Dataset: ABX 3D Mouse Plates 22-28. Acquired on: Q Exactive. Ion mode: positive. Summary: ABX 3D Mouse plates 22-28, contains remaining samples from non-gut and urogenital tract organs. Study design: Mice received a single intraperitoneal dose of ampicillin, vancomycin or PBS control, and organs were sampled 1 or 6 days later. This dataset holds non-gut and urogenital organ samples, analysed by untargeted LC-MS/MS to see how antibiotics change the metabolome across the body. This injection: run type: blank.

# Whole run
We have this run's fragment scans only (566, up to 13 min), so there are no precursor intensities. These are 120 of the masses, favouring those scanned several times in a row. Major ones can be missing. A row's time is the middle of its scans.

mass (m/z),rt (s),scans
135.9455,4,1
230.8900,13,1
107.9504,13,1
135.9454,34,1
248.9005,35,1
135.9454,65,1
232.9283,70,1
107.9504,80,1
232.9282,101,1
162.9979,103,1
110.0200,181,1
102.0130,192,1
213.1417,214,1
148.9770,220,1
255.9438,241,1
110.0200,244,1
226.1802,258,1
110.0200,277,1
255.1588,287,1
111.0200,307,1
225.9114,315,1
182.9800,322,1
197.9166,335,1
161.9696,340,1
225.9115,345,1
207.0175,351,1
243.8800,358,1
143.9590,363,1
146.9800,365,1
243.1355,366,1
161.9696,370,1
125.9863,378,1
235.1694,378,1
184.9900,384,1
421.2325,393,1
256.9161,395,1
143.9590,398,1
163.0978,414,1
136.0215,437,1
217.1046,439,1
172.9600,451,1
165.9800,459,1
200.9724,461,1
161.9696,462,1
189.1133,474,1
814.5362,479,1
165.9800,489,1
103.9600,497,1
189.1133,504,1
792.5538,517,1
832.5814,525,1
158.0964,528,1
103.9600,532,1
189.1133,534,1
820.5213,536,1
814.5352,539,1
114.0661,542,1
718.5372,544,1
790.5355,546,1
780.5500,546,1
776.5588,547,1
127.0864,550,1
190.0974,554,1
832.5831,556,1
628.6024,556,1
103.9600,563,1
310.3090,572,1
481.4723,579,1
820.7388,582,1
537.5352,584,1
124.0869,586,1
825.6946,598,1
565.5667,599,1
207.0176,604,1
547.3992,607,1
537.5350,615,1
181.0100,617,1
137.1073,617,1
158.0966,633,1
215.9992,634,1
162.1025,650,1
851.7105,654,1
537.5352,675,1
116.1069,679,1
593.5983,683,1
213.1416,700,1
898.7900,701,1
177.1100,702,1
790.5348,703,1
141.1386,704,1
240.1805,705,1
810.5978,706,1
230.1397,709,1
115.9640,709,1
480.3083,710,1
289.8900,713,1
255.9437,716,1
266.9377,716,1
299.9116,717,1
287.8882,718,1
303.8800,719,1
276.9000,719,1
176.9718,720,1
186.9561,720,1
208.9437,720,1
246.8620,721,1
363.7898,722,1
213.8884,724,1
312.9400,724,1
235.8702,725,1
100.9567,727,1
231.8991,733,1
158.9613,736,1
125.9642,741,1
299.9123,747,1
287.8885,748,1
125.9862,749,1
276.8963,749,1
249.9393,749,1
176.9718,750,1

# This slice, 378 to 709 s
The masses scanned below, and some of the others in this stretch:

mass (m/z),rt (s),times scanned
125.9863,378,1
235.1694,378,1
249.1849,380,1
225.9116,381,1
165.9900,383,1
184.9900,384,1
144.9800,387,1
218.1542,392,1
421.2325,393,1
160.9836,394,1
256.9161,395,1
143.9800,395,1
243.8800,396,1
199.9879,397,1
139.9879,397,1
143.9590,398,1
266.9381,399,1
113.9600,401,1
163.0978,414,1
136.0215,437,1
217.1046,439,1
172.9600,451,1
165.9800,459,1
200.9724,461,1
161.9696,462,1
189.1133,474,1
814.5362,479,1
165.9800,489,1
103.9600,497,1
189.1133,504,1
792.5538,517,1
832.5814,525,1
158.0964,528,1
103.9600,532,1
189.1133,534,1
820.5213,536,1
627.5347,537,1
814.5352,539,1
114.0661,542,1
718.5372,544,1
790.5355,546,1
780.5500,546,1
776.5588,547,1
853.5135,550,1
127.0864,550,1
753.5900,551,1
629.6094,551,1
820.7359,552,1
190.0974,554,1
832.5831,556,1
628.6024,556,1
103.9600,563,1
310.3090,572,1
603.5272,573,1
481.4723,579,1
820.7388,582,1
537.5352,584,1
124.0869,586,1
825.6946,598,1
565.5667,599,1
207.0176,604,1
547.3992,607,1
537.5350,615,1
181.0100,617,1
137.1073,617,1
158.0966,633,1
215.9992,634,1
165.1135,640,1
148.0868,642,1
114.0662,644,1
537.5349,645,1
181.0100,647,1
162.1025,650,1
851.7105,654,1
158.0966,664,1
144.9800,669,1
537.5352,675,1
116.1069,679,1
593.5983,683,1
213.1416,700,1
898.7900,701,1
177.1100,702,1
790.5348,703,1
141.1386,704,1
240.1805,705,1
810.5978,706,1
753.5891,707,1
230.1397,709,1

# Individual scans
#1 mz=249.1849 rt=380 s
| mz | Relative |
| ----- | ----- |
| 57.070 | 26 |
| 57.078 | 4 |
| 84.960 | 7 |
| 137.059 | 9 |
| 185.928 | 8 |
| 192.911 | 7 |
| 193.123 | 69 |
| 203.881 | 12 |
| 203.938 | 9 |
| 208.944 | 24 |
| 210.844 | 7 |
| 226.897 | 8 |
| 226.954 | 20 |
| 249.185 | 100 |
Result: Likely 3',5'-Bis(tert-butyl)-4'-hydroxyacetophenone, CC(=O)c1cc(C(C)(C)C)c(O)c(C(C)(C)C)c1 (C16H24O2, [M+H]+).
Chance of each structure for C16H24O2 [M+H]+: 3',5'-Bis(tert-butyl)-4'-hydroxyacetophenone, CC(=O)c1cc(C(C)(C)C)c(O)c(C(C)(C)C)c1 (71%); not listed (29%)
Annotated peaks: 249.185 precursor; 193.123 C12H17O2+ (*c1cc(C(C)=O)cc(C(C)(C)C)c1O); 137.059 C8H9O2+; 57.070 C4H9+ (*C(C)(C)C)

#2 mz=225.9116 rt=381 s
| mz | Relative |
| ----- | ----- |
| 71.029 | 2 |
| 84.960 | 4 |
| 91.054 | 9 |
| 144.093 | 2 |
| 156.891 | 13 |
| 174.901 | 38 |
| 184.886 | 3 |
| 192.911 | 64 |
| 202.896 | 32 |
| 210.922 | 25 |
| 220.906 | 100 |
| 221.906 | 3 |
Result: Likely inorganic or metal-containing ion.

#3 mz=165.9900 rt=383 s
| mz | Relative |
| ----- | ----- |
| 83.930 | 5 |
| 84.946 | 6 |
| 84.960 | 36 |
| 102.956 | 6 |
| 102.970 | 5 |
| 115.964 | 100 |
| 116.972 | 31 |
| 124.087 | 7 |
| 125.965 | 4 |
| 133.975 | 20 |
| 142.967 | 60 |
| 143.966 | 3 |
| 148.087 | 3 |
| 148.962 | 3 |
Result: Likely inorganic or metal-containing ion.

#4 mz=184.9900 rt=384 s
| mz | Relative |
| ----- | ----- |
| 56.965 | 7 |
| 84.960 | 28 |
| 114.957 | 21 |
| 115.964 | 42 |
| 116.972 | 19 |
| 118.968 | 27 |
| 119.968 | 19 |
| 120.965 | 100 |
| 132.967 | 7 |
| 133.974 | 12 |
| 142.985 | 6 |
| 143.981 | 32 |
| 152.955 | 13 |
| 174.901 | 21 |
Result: Likely inorganic or metal-containing ion.

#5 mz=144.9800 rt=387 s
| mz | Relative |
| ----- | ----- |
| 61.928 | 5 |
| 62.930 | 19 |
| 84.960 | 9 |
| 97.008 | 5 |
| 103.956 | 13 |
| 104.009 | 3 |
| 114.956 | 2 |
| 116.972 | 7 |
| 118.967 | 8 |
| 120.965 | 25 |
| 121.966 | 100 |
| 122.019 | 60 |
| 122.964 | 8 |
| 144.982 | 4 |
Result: Likely inorganic or metal-containing ion.

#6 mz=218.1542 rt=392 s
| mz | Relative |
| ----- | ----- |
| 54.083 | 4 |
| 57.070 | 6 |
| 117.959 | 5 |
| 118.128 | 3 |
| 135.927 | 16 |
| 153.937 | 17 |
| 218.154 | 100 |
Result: Tentative composition C14H20NO+.

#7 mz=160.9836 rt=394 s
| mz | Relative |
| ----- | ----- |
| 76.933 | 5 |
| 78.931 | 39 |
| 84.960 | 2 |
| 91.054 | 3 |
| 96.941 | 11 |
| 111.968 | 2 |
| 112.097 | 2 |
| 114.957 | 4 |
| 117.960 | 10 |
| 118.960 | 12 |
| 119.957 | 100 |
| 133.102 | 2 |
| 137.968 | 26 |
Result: Likely inorganic or metal-containing ion.

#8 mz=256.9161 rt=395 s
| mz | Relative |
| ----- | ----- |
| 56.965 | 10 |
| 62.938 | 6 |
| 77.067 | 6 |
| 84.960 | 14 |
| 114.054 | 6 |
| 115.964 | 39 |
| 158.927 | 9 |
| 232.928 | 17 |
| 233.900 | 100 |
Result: Likely inorganic or metal-containing ion.

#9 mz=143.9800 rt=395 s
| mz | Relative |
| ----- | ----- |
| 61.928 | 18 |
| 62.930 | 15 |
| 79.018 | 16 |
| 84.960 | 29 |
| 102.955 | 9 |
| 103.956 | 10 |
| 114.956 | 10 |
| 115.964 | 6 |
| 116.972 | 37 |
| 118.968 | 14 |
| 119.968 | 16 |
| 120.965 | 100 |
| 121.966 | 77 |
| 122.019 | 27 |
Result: Likely inorganic or metal-containing ion.

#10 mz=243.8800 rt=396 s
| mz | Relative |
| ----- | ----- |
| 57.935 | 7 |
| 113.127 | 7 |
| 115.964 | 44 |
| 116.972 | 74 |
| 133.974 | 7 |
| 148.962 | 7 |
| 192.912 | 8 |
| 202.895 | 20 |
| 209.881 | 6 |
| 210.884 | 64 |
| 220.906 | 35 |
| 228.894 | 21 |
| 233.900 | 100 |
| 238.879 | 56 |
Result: Likely inorganic or metal-containing ion.

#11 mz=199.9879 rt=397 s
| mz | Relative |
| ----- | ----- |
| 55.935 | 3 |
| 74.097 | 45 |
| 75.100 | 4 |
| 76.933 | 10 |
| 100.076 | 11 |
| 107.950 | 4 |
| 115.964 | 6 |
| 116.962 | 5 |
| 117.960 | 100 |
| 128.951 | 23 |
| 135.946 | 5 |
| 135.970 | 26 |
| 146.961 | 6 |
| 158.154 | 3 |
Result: Likely inorganic or metal-containing ion.

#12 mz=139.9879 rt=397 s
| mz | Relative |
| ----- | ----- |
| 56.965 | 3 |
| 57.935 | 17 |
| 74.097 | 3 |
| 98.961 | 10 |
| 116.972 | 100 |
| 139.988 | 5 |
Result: Likely inorganic or metal-containing ion. This scan alone may not settle the call.

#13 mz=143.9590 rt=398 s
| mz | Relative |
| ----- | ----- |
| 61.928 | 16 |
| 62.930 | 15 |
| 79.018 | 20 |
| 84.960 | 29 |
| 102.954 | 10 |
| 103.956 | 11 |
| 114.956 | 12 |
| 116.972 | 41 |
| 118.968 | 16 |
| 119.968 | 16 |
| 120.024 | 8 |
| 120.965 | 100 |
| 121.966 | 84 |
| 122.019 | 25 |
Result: Likely inorganic or metal-containing ion.

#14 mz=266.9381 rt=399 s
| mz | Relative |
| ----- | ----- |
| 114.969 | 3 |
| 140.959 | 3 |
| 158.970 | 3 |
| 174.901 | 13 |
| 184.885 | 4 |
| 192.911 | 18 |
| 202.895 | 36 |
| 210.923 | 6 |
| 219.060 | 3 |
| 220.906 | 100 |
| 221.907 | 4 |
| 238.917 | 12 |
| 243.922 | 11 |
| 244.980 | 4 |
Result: Likely inorganic or metal-containing ion.

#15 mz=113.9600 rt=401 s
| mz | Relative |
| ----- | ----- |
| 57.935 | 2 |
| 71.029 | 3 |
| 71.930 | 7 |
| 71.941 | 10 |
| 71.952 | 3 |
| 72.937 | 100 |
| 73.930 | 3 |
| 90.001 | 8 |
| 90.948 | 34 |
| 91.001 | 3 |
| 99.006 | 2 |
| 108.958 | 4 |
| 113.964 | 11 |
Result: Likely inorganic or metal-containing ion.

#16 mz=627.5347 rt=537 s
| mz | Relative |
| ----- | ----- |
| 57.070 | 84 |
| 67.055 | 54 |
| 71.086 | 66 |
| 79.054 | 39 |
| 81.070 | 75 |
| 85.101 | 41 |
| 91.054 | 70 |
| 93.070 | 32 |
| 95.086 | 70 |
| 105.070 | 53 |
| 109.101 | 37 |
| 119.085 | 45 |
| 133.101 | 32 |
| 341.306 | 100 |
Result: Tentative composition C41H71O4+.
Annotated peaks: 341.306 C21H41O3+; 133.101 C10H13+; 119.085 C9H11+; 109.101 C8H13+; 105.070 C8H9+; 95.086 C7H11+; 93.070 C7H9+; 91.054 C7H7+; 85.101 C6H13+; 81.070 C6H9+; 79.054 C6H7+; 71.086 C5H11+; 67.055 C5H7+; 57.070 C4H9+

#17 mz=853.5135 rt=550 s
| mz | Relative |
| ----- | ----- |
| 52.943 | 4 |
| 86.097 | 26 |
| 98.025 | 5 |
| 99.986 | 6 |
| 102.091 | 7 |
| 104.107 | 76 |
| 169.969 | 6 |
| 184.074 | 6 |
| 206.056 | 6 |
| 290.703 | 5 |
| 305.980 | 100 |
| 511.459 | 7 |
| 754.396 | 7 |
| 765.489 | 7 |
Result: No formula scored well. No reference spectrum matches.

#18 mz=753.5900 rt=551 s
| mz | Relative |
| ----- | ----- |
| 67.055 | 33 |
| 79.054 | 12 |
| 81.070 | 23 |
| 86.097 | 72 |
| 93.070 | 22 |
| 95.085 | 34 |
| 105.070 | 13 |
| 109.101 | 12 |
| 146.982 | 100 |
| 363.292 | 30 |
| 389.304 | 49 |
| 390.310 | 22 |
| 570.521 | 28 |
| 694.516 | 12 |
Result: Precursor loses C3H9N to 694.516. No formula scored well. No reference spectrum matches.

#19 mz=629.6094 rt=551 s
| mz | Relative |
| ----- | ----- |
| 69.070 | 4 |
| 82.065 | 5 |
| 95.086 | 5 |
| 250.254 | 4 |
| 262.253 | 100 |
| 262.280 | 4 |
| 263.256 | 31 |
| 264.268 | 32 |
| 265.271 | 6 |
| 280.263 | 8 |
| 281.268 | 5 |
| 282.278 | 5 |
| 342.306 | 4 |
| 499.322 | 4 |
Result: No formula scored well. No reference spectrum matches.

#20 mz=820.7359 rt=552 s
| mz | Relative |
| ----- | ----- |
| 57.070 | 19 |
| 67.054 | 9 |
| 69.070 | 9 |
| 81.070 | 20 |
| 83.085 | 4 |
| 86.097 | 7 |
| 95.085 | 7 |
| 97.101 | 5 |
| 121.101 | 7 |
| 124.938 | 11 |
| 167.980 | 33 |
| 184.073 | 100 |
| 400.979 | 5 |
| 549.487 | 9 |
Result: No formula scored well. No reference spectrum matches.

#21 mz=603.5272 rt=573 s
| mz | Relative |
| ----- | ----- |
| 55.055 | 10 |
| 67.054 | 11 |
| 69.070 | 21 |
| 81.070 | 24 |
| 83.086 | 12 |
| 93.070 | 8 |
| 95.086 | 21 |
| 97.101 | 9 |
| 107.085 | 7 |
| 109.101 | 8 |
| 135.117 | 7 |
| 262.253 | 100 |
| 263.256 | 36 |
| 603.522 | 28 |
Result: No formula scored well. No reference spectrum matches.

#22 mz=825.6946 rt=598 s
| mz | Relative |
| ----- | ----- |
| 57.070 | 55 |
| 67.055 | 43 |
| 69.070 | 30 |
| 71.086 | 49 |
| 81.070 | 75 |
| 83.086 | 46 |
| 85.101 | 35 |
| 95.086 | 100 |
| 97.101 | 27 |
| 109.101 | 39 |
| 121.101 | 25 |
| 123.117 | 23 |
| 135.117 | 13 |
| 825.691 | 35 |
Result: Tentative composition C51H94NaO6+.
Annotated peaks: 825.691 precursor; 135.117 C10H15+; 123.117 C9H15+; 121.101 C9H13+; 109.101 C8H13+; 97.101 C7H13+; 95.086 C7H11+; 85.101 C6H13+; 83.086 C6H11+; 81.070 C6H9+; 71.086 C5H11+; 69.070 C5H9+; 67.055 C5H7+; 57.070 C4H9+

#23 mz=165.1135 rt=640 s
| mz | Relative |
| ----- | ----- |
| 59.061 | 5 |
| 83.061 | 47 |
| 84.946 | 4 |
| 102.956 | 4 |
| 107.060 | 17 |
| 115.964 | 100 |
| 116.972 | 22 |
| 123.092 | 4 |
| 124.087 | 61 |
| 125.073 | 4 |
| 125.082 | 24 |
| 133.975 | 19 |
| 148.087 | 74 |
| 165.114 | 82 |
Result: Tentative composition C8H13N4+.
Annotated peaks: 165.114 precursor; 148.087 C8H10N3+ (NH3 lost); 125.082 C5H9N4+ (C3H4 lost); 124.087 C6H10N3+ (C2H3N lost); 123.092 C7H11N2+ (CH2N2 lost); 107.060 C6H7N2+ (C2H6N2 lost); 83.061 C4H7N2+ (C4H6N2 lost); 59.061 C2H7N2+

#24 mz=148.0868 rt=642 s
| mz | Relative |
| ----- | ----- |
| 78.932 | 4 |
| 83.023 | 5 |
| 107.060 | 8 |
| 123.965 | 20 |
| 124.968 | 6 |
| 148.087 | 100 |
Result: Ion formula C8H10N3+; adduct and structure open. This scan alone may not settle the call.

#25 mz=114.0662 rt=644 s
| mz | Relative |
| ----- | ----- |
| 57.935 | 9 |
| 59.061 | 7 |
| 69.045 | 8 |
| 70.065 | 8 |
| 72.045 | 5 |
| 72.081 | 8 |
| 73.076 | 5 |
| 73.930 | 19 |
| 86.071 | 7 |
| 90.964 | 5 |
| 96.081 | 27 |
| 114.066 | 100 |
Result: C4H8N3O+; most likely C4H7N3O as [M+H]+. No structure assigned.

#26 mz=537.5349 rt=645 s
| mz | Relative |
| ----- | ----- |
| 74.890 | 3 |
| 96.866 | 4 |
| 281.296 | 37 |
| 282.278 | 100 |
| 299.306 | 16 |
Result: [M+H]+ of C34H68N2O2; probably N-[2-(hexadecanoylamino)ethyl]hexadecanamide, CCCCCCCCCCCCCCCC(=O)NCCNC(=O)CCCCCCCCCCCCCCC or a near isomer. Likely class: Fatty Acyls.
Annotated peaks: 299.306 C18H39N2O+; 282.278 C18H36NO+; 281.296 C18H37N2+

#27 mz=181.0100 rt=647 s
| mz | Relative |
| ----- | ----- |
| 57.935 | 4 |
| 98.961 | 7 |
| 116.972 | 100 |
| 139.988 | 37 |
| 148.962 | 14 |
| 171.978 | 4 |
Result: Likely inorganic or metal-containing ion.

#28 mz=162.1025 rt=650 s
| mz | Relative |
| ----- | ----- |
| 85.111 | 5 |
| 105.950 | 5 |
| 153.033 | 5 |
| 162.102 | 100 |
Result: Ion formula C9H12N3+; adduct and structure open. This scan alone may not settle the call.

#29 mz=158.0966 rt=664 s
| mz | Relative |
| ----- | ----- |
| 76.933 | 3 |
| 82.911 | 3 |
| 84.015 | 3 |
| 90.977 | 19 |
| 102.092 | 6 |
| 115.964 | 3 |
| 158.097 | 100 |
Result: Likely inorganic or metal-containing ion. This scan alone may not settle the call.

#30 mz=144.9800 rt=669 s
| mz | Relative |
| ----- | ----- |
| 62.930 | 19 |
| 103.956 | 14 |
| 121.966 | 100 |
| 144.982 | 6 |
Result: Likely inorganic or metal-containing ion. This scan alone may not settle the call.

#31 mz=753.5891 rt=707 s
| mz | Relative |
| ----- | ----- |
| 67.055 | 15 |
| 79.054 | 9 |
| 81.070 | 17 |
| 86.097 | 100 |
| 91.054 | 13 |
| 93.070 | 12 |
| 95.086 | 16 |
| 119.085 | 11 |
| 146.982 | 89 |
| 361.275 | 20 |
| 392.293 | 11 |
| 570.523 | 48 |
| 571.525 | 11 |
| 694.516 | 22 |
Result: Tentatively the lipid SM 36:1;O2 (C41H83N2O6P, [M+Na]+).
Annotated peaks: 694.516 C38H74NNaO6P+ (C3H9N lost); 146.982 C2H5NaO4P+; 119.085 C9H11+; 95.086 C7H11+; 93.070 C7H9+; 91.054 C7H7+; 86.097 C5H12N+; 81.070 C6H9+; 79.054 C6H7+; 67.055 C5H7+

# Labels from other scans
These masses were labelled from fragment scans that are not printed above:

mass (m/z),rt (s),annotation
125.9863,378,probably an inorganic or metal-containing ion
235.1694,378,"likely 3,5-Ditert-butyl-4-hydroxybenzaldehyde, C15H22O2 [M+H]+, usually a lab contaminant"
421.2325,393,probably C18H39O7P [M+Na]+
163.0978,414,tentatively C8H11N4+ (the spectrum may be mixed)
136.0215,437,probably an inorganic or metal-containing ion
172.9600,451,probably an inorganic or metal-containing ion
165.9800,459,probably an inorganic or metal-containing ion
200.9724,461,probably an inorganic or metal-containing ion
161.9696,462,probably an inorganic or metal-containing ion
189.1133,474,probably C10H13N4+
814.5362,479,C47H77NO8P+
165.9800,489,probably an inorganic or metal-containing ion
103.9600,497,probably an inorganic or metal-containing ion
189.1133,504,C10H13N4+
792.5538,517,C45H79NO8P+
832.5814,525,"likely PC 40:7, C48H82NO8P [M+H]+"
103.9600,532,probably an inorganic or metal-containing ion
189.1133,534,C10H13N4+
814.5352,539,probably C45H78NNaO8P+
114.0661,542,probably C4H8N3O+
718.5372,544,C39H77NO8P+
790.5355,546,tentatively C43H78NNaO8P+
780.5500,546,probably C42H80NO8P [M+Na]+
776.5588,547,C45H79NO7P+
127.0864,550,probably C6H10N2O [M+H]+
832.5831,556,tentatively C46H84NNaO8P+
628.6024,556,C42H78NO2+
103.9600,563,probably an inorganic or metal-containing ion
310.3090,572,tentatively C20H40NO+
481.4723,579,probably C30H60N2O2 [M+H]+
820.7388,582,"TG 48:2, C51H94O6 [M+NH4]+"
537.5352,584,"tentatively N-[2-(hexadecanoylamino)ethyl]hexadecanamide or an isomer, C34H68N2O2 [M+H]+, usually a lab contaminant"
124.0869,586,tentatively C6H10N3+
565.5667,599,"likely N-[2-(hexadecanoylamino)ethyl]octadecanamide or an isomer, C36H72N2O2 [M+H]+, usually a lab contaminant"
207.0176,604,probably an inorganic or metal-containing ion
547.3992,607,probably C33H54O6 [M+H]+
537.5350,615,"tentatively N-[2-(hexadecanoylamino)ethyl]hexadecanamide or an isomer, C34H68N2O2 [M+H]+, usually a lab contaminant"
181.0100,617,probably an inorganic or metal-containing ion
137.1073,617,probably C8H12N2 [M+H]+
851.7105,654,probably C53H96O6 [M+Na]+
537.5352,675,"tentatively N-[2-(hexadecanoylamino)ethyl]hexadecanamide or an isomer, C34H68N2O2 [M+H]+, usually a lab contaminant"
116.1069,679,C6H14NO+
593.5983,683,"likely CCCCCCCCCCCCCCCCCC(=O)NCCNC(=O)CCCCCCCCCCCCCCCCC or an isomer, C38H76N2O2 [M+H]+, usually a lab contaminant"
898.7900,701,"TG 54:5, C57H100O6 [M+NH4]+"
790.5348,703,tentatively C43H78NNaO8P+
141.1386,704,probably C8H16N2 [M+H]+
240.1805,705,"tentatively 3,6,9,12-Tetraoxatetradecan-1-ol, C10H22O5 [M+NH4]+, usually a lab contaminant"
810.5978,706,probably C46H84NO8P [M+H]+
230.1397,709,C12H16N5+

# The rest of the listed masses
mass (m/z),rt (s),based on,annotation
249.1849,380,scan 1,"likely 3',5'-Bis(tert-butyl)-4'-hydroxyacetophenone, C16H24O2 [M+H]+, usually a lab contaminant"
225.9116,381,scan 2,probably an inorganic or metal-containing ion
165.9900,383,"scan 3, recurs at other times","probably an inorganic or metal-containing ion (perhaps background, or a peak's tail)"
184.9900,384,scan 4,probably an inorganic or metal-containing ion
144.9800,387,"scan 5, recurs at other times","probably an inorganic or metal-containing ion (perhaps background, or a peak's tail)"
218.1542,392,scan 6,tentatively C14H20NO+
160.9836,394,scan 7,probably an inorganic or metal-containing ion
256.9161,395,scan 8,probably an inorganic or metal-containing ion
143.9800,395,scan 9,probably an inorganic or metal-containing ion
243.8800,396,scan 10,probably an inorganic or metal-containing ion
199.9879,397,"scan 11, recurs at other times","probably an inorganic or metal-containing ion (perhaps background, or a peak's tail)"
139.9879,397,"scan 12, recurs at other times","probably an inorganic or metal-containing ion (perhaps background, or a peak's tail)"
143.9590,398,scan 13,probably an inorganic or metal-containing ion
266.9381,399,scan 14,probably an inorganic or metal-containing ion
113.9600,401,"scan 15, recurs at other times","probably an inorganic or metal-containing ion (perhaps background, or a peak's tail)"
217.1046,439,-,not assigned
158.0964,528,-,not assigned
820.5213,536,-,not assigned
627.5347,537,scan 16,tentatively C41H71O4+
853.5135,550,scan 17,not assigned
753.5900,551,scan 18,not assigned
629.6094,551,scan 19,not assigned
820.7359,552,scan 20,not assigned
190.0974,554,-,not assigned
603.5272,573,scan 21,not assigned
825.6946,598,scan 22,tentatively C51H94NaO6+
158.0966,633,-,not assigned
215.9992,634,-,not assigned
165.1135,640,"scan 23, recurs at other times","tentatively C8H13N4+ (perhaps background, or a peak's tail)"
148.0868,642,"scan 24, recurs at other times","probably C8H10N3+ (perhaps background, or a peak's tail)"
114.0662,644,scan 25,probably C4H7N3O [M+H]+
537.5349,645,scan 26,"likely N-[2-(hexadecanoylamino)ethyl]hexadecanamide or an isomer, C34H68N2O2 [M+H]+, usually a lab contaminant"
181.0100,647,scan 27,probably an inorganic or metal-containing ion
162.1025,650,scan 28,probably C9H12N3+
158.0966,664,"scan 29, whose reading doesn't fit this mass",not assigned
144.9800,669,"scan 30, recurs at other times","probably an inorganic or metal-containing ion (perhaps background, or a peak's tail)"
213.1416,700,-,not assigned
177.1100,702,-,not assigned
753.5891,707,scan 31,"tentatively SM 36:1;O2, C41H83N2O6P [M+Na]+"